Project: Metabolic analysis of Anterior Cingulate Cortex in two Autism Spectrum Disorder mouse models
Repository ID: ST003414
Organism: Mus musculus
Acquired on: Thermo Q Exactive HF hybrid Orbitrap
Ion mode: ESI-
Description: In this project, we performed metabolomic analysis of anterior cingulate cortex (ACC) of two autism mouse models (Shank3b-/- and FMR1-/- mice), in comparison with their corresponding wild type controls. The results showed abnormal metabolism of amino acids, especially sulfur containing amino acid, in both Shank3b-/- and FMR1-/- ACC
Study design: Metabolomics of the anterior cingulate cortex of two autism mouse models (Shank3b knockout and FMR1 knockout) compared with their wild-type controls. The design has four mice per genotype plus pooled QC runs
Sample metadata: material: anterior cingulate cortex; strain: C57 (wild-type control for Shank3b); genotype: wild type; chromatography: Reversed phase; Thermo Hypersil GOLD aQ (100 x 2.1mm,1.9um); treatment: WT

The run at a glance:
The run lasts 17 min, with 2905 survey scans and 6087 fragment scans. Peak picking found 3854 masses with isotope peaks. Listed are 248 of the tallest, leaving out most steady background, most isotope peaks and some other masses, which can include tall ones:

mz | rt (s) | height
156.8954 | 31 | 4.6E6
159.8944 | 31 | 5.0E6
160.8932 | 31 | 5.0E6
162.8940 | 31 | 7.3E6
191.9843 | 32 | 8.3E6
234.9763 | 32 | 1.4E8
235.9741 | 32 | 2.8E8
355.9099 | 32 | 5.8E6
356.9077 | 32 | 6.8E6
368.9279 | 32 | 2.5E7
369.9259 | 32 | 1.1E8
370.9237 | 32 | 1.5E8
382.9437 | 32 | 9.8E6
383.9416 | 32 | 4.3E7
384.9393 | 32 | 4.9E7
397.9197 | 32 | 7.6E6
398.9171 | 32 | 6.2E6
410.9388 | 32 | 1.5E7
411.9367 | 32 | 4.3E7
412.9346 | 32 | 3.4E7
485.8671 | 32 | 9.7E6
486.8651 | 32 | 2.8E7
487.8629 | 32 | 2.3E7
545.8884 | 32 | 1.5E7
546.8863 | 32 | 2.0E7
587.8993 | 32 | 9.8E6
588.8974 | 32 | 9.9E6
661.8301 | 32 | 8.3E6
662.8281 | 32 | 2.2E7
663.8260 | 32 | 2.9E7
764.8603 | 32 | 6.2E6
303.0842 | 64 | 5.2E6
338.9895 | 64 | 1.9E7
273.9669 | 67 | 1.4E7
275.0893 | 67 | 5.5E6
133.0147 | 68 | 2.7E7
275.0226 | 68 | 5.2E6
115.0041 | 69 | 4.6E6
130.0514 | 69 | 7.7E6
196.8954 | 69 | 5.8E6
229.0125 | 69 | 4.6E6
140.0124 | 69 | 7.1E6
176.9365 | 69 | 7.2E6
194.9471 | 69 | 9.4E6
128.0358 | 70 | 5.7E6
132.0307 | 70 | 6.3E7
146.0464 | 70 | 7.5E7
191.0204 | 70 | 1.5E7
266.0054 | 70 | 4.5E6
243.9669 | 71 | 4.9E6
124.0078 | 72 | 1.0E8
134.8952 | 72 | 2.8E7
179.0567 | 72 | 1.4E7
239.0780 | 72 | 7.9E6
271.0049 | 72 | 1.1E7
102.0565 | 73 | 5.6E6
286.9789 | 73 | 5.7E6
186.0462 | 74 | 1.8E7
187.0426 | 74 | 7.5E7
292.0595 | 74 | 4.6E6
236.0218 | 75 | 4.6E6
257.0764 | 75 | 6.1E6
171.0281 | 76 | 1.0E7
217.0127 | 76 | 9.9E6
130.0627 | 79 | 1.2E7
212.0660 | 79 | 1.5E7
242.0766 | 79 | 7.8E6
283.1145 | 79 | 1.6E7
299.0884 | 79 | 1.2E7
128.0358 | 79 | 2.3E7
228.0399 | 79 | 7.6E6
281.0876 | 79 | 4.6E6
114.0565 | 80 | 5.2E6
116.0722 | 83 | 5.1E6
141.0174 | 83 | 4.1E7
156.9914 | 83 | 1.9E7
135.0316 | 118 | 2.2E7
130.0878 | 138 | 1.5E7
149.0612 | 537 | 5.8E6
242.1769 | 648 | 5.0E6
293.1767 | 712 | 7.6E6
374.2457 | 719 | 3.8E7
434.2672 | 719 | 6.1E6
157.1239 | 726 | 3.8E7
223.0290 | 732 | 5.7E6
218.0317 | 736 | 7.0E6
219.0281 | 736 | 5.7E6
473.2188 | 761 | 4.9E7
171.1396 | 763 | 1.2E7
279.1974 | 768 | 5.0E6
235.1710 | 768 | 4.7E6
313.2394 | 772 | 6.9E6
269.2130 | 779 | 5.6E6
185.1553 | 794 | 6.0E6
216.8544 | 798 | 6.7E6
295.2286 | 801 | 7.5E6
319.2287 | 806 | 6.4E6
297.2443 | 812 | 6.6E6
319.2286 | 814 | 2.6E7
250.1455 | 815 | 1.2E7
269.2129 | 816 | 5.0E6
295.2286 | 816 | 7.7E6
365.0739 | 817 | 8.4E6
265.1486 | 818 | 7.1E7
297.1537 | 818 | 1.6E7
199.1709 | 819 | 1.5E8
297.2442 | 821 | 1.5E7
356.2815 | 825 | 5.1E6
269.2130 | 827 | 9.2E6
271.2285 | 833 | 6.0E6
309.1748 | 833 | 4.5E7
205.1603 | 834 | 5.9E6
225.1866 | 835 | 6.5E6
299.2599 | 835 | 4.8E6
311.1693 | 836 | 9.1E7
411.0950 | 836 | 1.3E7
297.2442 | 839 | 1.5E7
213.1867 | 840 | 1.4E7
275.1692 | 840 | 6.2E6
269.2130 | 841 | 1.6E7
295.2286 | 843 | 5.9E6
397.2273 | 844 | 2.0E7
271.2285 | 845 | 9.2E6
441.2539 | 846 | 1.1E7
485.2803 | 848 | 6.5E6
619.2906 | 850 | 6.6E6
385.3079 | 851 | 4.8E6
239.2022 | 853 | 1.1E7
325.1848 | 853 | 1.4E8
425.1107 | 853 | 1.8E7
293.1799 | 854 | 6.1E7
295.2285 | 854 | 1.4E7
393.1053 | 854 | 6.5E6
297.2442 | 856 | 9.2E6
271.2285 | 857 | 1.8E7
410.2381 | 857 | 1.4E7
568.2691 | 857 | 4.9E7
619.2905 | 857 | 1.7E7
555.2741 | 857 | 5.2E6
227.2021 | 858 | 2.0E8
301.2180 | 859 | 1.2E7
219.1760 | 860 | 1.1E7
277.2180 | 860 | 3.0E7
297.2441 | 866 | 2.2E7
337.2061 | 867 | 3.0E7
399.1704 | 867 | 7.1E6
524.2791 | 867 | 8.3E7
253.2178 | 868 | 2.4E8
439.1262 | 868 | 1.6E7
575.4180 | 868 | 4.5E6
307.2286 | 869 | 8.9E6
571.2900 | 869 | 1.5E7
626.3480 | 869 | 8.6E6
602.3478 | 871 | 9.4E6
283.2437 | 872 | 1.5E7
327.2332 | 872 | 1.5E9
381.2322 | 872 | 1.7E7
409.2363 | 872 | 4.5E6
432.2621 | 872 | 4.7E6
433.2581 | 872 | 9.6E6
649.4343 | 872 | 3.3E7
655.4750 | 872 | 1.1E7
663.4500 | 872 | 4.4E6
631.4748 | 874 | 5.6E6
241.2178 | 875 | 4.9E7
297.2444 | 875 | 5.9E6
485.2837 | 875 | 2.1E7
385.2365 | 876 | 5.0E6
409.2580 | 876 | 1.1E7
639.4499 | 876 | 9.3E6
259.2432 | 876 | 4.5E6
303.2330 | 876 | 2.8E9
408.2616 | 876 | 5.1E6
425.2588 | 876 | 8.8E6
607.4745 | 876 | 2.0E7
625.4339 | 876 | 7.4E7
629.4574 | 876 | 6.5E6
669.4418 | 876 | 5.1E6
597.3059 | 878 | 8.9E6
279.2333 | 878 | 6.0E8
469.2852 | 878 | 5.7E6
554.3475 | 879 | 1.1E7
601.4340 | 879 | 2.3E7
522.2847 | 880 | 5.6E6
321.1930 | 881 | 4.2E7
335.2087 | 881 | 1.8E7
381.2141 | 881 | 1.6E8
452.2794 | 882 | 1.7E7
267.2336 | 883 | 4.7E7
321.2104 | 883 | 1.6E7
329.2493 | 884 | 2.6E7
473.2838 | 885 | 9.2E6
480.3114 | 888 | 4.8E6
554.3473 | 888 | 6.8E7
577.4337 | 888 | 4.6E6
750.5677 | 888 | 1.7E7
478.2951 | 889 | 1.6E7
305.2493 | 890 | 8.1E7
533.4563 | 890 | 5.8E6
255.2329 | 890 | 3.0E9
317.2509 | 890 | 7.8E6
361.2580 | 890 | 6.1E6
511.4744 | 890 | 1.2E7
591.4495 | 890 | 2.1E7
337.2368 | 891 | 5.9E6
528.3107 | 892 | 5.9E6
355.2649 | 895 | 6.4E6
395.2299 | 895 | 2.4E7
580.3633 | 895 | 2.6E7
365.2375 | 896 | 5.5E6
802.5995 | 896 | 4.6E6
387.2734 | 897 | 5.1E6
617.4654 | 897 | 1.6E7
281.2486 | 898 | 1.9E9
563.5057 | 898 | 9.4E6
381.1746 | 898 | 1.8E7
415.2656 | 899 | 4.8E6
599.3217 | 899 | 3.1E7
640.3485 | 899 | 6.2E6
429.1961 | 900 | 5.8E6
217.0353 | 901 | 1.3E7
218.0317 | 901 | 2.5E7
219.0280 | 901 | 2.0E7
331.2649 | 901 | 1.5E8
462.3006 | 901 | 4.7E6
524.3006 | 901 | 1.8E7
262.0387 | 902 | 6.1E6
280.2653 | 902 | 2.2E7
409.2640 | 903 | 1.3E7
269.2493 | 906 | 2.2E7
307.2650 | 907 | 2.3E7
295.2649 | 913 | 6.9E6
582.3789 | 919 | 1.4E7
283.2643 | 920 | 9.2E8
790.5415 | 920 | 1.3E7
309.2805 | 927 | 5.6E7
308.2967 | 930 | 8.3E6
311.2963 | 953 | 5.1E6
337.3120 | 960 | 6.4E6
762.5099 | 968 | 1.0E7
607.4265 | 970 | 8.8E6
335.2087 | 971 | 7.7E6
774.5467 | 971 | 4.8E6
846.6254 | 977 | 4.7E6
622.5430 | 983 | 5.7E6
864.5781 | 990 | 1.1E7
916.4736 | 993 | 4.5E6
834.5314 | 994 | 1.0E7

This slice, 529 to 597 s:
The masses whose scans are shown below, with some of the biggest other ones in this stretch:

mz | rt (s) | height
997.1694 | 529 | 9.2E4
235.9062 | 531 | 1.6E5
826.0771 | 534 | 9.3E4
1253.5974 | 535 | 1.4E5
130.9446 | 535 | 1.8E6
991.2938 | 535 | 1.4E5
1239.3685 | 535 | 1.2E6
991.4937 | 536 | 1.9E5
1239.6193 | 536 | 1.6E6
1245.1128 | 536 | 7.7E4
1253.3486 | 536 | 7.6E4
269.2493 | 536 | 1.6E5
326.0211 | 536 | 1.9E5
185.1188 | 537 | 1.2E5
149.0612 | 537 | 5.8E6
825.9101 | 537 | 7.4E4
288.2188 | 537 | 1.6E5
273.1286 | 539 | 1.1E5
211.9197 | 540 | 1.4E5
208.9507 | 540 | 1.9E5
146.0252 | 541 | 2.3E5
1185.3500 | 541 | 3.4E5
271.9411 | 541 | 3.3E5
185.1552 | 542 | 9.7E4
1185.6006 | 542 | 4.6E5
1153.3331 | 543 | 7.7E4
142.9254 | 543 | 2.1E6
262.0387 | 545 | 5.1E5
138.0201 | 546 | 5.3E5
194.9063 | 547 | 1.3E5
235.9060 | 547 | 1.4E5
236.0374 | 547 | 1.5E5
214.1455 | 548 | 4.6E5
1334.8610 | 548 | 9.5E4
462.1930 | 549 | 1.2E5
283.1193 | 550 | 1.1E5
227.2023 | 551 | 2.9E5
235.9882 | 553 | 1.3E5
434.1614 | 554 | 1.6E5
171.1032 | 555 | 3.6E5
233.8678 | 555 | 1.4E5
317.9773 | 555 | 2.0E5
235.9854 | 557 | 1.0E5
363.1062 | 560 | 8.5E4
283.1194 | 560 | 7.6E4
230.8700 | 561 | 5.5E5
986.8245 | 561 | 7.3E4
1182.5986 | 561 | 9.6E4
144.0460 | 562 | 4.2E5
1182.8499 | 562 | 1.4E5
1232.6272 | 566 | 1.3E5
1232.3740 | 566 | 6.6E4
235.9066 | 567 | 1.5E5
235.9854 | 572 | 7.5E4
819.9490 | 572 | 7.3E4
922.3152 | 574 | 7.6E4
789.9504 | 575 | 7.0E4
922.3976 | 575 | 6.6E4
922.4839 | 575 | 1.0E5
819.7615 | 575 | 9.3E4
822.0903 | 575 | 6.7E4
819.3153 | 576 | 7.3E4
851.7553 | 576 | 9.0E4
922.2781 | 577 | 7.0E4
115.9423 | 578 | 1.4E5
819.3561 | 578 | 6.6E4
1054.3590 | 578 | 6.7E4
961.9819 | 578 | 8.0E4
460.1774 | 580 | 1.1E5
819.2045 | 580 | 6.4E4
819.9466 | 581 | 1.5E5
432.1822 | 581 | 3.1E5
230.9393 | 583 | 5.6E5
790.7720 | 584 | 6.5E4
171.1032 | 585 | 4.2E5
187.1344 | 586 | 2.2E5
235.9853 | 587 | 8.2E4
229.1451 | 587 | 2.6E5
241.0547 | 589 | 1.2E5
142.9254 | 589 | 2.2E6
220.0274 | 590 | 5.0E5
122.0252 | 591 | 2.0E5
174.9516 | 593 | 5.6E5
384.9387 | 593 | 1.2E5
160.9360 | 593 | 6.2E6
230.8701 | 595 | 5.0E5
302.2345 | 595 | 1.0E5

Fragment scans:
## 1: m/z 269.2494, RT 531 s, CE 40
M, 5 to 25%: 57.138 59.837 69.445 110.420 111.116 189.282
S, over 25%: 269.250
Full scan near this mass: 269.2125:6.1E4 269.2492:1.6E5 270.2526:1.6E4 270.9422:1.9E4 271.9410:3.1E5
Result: Best ion formula, uncertain: C17H33O2-. This scan alone may not settle the call.

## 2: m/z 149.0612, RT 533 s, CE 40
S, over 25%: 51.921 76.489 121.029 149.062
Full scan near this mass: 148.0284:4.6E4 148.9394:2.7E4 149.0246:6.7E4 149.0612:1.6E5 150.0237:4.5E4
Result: Best ion formula, uncertain: C9H9O2-. This scan alone may not settle the call.

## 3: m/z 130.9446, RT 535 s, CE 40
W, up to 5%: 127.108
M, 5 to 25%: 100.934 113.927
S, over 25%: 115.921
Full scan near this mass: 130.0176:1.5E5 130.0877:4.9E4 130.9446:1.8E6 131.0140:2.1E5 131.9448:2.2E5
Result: Reads as inorganic or metal-containing ion. Confidence 0.80.

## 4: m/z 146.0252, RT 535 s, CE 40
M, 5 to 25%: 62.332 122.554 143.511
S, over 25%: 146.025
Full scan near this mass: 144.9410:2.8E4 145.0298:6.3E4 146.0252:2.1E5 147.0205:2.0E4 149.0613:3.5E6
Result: Best ion formula, uncertain: C8H4NO2-. This scan alone may not settle the call.

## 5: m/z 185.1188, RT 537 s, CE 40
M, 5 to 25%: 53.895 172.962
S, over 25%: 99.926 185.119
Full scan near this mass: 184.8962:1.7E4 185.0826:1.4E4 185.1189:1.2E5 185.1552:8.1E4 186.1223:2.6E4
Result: Best ion formula, uncertain: C10H17O3-.

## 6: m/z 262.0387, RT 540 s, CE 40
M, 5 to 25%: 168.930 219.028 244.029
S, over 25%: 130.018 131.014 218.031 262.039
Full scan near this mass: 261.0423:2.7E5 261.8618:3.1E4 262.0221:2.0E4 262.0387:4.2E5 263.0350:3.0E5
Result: Reads as metal adduct ion. Confidence 0.60.

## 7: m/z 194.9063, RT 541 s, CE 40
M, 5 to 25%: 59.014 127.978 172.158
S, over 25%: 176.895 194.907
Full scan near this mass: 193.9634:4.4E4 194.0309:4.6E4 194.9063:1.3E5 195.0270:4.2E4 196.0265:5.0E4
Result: Reads as inorganic or metal-containing ion. Confidence 0.65.

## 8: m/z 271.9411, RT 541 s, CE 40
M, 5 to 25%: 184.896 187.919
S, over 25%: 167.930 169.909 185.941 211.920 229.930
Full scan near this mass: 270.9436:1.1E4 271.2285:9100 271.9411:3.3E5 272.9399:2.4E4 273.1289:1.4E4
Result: Reads as inorganic or metal-containing ion. Confidence 0.80.

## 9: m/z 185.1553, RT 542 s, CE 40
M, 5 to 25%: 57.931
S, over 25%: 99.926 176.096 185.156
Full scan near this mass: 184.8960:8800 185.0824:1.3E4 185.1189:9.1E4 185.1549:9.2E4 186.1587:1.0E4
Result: Ion formula C11H21O2-; adduct and structure open. The spectrum may be mixed.

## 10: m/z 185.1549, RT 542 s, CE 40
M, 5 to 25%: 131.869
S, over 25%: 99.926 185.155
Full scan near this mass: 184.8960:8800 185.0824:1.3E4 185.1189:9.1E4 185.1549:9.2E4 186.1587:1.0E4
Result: Ion formula C11H21O2-; adduct and structure open. This scan alone may not settle the call. The spectrum may be mixed.

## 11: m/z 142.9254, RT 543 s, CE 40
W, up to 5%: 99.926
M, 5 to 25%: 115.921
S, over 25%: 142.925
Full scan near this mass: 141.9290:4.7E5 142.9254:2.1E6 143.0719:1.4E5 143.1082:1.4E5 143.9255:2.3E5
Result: Best ion formula, uncertain: C3BrN2-.

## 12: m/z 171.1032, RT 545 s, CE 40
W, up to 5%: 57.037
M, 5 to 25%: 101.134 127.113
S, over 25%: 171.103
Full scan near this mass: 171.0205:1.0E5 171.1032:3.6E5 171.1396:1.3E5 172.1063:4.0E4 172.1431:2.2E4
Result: Ion formula C9H15O3-; adduct and structure open.

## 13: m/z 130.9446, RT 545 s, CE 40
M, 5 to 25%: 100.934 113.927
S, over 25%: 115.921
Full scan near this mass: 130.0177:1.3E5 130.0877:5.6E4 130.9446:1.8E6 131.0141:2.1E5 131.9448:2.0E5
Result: Reads as inorganic or metal-containing ion. Confidence 0.80.

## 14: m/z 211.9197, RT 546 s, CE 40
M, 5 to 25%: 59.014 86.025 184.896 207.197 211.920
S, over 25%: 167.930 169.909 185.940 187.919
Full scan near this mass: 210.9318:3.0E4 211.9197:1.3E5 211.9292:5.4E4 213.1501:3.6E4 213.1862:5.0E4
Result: Reads as inorganic or metal-containing ion. Confidence 0.80.

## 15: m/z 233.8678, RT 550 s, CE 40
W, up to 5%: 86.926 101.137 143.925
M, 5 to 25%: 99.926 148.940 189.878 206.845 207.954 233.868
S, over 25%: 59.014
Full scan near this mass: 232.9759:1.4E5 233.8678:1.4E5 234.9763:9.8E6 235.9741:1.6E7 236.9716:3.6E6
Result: Reads as inorganic or metal-containing ion. Confidence 0.80.

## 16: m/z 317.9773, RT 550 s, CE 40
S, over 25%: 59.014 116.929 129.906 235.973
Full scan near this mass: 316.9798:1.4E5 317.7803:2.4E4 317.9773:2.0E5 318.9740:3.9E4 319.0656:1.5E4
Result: Reads as inorganic or metal-containing ion. Confidence 0.80.

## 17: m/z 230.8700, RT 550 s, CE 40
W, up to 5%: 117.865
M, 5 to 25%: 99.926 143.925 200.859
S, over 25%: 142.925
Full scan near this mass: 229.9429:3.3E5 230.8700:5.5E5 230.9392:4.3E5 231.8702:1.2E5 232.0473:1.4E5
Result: Reads as inorganic or metal-containing ion. Confidence 0.80.

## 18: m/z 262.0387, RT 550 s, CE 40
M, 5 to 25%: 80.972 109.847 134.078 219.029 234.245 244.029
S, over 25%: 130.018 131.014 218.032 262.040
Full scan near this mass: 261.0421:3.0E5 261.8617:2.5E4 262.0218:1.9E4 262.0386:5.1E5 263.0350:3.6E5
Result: Reads as metal adduct ion. Confidence 0.60.

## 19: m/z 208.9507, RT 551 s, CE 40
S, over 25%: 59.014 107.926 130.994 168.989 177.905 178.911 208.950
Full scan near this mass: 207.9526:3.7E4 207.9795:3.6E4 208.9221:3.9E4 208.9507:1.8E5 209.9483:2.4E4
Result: Reads as inorganic or metal-containing ion. This scan alone may not settle the call. Confidence 0.78.

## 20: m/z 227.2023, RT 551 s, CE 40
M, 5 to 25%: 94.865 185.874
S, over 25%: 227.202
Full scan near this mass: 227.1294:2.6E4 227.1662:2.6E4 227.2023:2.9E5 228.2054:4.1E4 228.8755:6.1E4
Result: Best ion formula, uncertain: C14H27O2-. This scan alone may not settle the call.

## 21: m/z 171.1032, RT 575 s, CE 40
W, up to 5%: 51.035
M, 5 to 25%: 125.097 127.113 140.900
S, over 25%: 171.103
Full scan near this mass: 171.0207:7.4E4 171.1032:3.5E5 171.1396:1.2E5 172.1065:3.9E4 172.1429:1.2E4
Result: Ion formula C9H15O3-; adduct and structure open. Confidence 0.99.
Peak assignments:
  m/z 125.097 C8H13O-
  m/z 127.113 C8H15O-
  m/z 171.103 C9H15O3- precursor

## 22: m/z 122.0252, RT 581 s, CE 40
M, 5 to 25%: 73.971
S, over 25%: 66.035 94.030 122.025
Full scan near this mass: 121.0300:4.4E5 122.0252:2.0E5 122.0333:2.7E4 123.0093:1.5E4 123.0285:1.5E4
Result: C6H4NO2-; most likely C6H5NO2 as [M-H]-. No structure assigned. Confidence 0.93.
Peak assignments:
  m/z 66.035 C4H4N-
  m/z 94.030 C5H4NO-
  m/z 122.025 C6H4NO2- precursor

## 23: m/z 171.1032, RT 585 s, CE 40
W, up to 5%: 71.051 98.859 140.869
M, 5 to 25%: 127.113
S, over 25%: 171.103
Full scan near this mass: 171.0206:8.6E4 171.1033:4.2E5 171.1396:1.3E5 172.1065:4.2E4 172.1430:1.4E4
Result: Ion formula C9H15O3-; adduct and structure open. Confidence 0.99.
Peak assignments:
  m/z 71.051 C4H7O-
  m/z 127.113 C8H15O-
  m/z 171.103 C9H15O3- precursor

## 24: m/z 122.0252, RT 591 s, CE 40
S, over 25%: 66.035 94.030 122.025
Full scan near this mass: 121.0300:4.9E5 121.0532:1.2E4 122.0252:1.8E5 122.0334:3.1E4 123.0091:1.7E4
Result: C6H4NO2-; most likely C6H5NO2 as [M-H]-. No structure assigned. Confidence 0.99.
Peak assignments:
  m/z 66.035 C4H4N-
  m/z 94.030 C5H4NO-
  m/z 122.025 C6H4NO2- precursor
Possible structures for C6H5NO2 [M-H]- (probability):
  0.08 1H-pyrrole-2,5-dicarbaldehyde, O=Cc1ccc(C=O)[nH]1
  0.05 1H-pyrrole-2,4-dicarbaldehyde, O=Cc1c[nH]c(C=O)c1
  0.87 none of these

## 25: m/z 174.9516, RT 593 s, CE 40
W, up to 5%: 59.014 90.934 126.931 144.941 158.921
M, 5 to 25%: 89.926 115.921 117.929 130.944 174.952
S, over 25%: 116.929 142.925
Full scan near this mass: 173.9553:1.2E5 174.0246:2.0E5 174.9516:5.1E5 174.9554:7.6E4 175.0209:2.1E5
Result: Reads as inorganic or metal-containing ion. Confidence 0.80.

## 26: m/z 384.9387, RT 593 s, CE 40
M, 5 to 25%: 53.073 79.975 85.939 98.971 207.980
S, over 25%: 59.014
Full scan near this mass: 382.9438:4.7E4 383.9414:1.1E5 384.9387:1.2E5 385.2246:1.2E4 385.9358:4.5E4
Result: Reads as inorganic or metal-containing ion. This scan alone may not settle the call. Confidence 0.78.

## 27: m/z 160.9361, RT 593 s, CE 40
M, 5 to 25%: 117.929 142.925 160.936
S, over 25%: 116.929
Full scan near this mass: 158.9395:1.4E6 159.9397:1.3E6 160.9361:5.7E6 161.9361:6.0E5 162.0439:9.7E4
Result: Reads as inorganic or metal-containing ion. Confidence 0.80.

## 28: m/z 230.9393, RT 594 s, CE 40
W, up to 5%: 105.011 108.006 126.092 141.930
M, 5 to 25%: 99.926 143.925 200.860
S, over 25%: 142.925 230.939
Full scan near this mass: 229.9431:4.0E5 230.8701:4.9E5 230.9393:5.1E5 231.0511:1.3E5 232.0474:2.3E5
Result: Reads as inorganic or metal-containing ion. Confidence 0.80. The spectrum may be mixed.

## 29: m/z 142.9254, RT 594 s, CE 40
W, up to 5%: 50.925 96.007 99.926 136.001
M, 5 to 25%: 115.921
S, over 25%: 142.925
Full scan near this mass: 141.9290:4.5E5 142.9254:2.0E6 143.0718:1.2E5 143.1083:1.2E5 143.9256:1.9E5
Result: Reads as inorganic or metal-containing ion. Confidence 0.65.

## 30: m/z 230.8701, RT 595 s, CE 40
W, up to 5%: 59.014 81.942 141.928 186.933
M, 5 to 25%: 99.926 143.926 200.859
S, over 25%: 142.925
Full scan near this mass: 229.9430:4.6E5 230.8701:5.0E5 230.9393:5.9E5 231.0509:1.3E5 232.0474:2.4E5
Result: Reads as inorganic or metal-containing ion. Confidence 0.80. The spectrum may be mixed.

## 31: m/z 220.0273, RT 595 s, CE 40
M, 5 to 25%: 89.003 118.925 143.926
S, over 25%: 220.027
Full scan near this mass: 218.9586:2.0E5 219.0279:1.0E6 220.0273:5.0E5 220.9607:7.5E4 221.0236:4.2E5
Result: Reads as inorganic or metal-containing ion. Confidence 0.80.

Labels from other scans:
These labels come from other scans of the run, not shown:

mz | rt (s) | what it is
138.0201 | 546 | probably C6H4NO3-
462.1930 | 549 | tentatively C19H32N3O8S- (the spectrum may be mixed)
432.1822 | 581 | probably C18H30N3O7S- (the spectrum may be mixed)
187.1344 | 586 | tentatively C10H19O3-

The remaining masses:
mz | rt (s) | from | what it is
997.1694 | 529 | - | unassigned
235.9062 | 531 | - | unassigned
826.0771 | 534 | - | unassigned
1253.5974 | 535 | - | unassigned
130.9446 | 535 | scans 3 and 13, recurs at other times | probably an inorganic or metal-containing ion (perhaps background, or a peak's tail)
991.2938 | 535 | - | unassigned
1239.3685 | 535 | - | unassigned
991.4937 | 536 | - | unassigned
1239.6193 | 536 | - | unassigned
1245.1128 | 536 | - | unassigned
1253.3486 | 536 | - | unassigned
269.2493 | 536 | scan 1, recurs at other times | tentatively C17H33O2- (perhaps background, or a peak's tail)
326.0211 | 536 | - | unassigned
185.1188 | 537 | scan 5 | tentatively C10H17O3-
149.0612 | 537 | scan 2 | tentatively C9H9O2-
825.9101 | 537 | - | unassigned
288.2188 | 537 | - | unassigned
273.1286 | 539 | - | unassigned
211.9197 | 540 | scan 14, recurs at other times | probably an inorganic or metal-containing ion (perhaps background, or a peak's tail)
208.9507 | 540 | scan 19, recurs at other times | probably an inorganic or metal-containing ion (perhaps background, or a peak's tail)
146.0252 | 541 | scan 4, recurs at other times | tentatively C8H4NO2- (perhaps background, or a peak's tail)
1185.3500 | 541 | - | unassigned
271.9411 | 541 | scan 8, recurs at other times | probably an inorganic or metal-containing ion (perhaps background, or a peak's tail)
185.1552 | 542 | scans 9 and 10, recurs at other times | probably C11H21O2- (the spectrum may be mixed) (perhaps background, or a peak's tail)
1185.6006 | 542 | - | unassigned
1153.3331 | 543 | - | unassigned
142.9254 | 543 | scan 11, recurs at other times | tentatively C3BrN2- (perhaps background, or a peak's tail)
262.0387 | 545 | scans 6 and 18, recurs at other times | probably a metal adduct ion (perhaps background, or a peak's tail)
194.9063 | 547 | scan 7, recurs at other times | probably an inorganic or metal-containing ion (perhaps background, or a peak's tail)
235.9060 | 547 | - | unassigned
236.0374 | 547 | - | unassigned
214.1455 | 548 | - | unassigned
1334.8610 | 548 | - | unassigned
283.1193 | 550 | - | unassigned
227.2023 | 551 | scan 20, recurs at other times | tentatively C14H27O2- (perhaps background, or a peak's tail)
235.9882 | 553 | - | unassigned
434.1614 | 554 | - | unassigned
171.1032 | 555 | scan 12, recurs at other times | probably C9H15O3- (perhaps background, or a peak's tail)
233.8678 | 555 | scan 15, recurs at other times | probably an inorganic or metal-containing ion (perhaps background, or a peak's tail)
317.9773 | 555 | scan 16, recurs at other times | probably an inorganic or metal-containing ion (perhaps background, or a peak's tail)
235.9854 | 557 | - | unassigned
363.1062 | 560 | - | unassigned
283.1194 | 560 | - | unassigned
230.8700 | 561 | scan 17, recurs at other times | probably an inorganic or metal-containing ion (perhaps background, or a peak's tail)
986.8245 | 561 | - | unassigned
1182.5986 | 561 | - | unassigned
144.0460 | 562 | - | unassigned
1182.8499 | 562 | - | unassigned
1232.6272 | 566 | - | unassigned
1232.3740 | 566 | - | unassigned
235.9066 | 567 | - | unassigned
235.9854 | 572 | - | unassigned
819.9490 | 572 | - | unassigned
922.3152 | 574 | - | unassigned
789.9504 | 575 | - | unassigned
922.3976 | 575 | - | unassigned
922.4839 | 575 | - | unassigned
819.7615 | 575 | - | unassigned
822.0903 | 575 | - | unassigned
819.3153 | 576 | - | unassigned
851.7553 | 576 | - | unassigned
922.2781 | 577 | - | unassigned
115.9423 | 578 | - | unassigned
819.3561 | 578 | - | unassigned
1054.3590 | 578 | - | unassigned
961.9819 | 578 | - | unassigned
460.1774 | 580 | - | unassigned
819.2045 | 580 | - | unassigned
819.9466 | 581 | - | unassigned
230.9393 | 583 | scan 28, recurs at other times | probably an inorganic or metal-containing ion (perhaps background, or a peak's tail)
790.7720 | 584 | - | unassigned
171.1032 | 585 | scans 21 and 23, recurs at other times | C9H15O3- (perhaps background, or a peak's tail)
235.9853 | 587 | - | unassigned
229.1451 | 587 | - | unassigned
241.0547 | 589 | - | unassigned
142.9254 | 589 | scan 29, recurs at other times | probably an inorganic or metal-containing ion (perhaps background, or a peak's tail)
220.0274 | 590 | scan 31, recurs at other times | probably an inorganic or metal-containing ion (perhaps background, or a peak's tail)
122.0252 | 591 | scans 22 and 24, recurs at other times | probably C6H5NO2 [M-H]- (perhaps background, or a peak's tail)
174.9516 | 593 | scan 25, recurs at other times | probably an inorganic or metal-containing ion (perhaps background, or a peak's tail)
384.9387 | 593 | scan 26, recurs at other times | probably an inorganic or metal-containing ion (perhaps background, or a peak's tail)
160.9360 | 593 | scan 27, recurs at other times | probably an inorganic or metal-containing ion (perhaps background, or a peak's tail)
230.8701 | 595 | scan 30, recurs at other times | probably an inorganic or metal-containing ion (perhaps background, or a peak's tail)
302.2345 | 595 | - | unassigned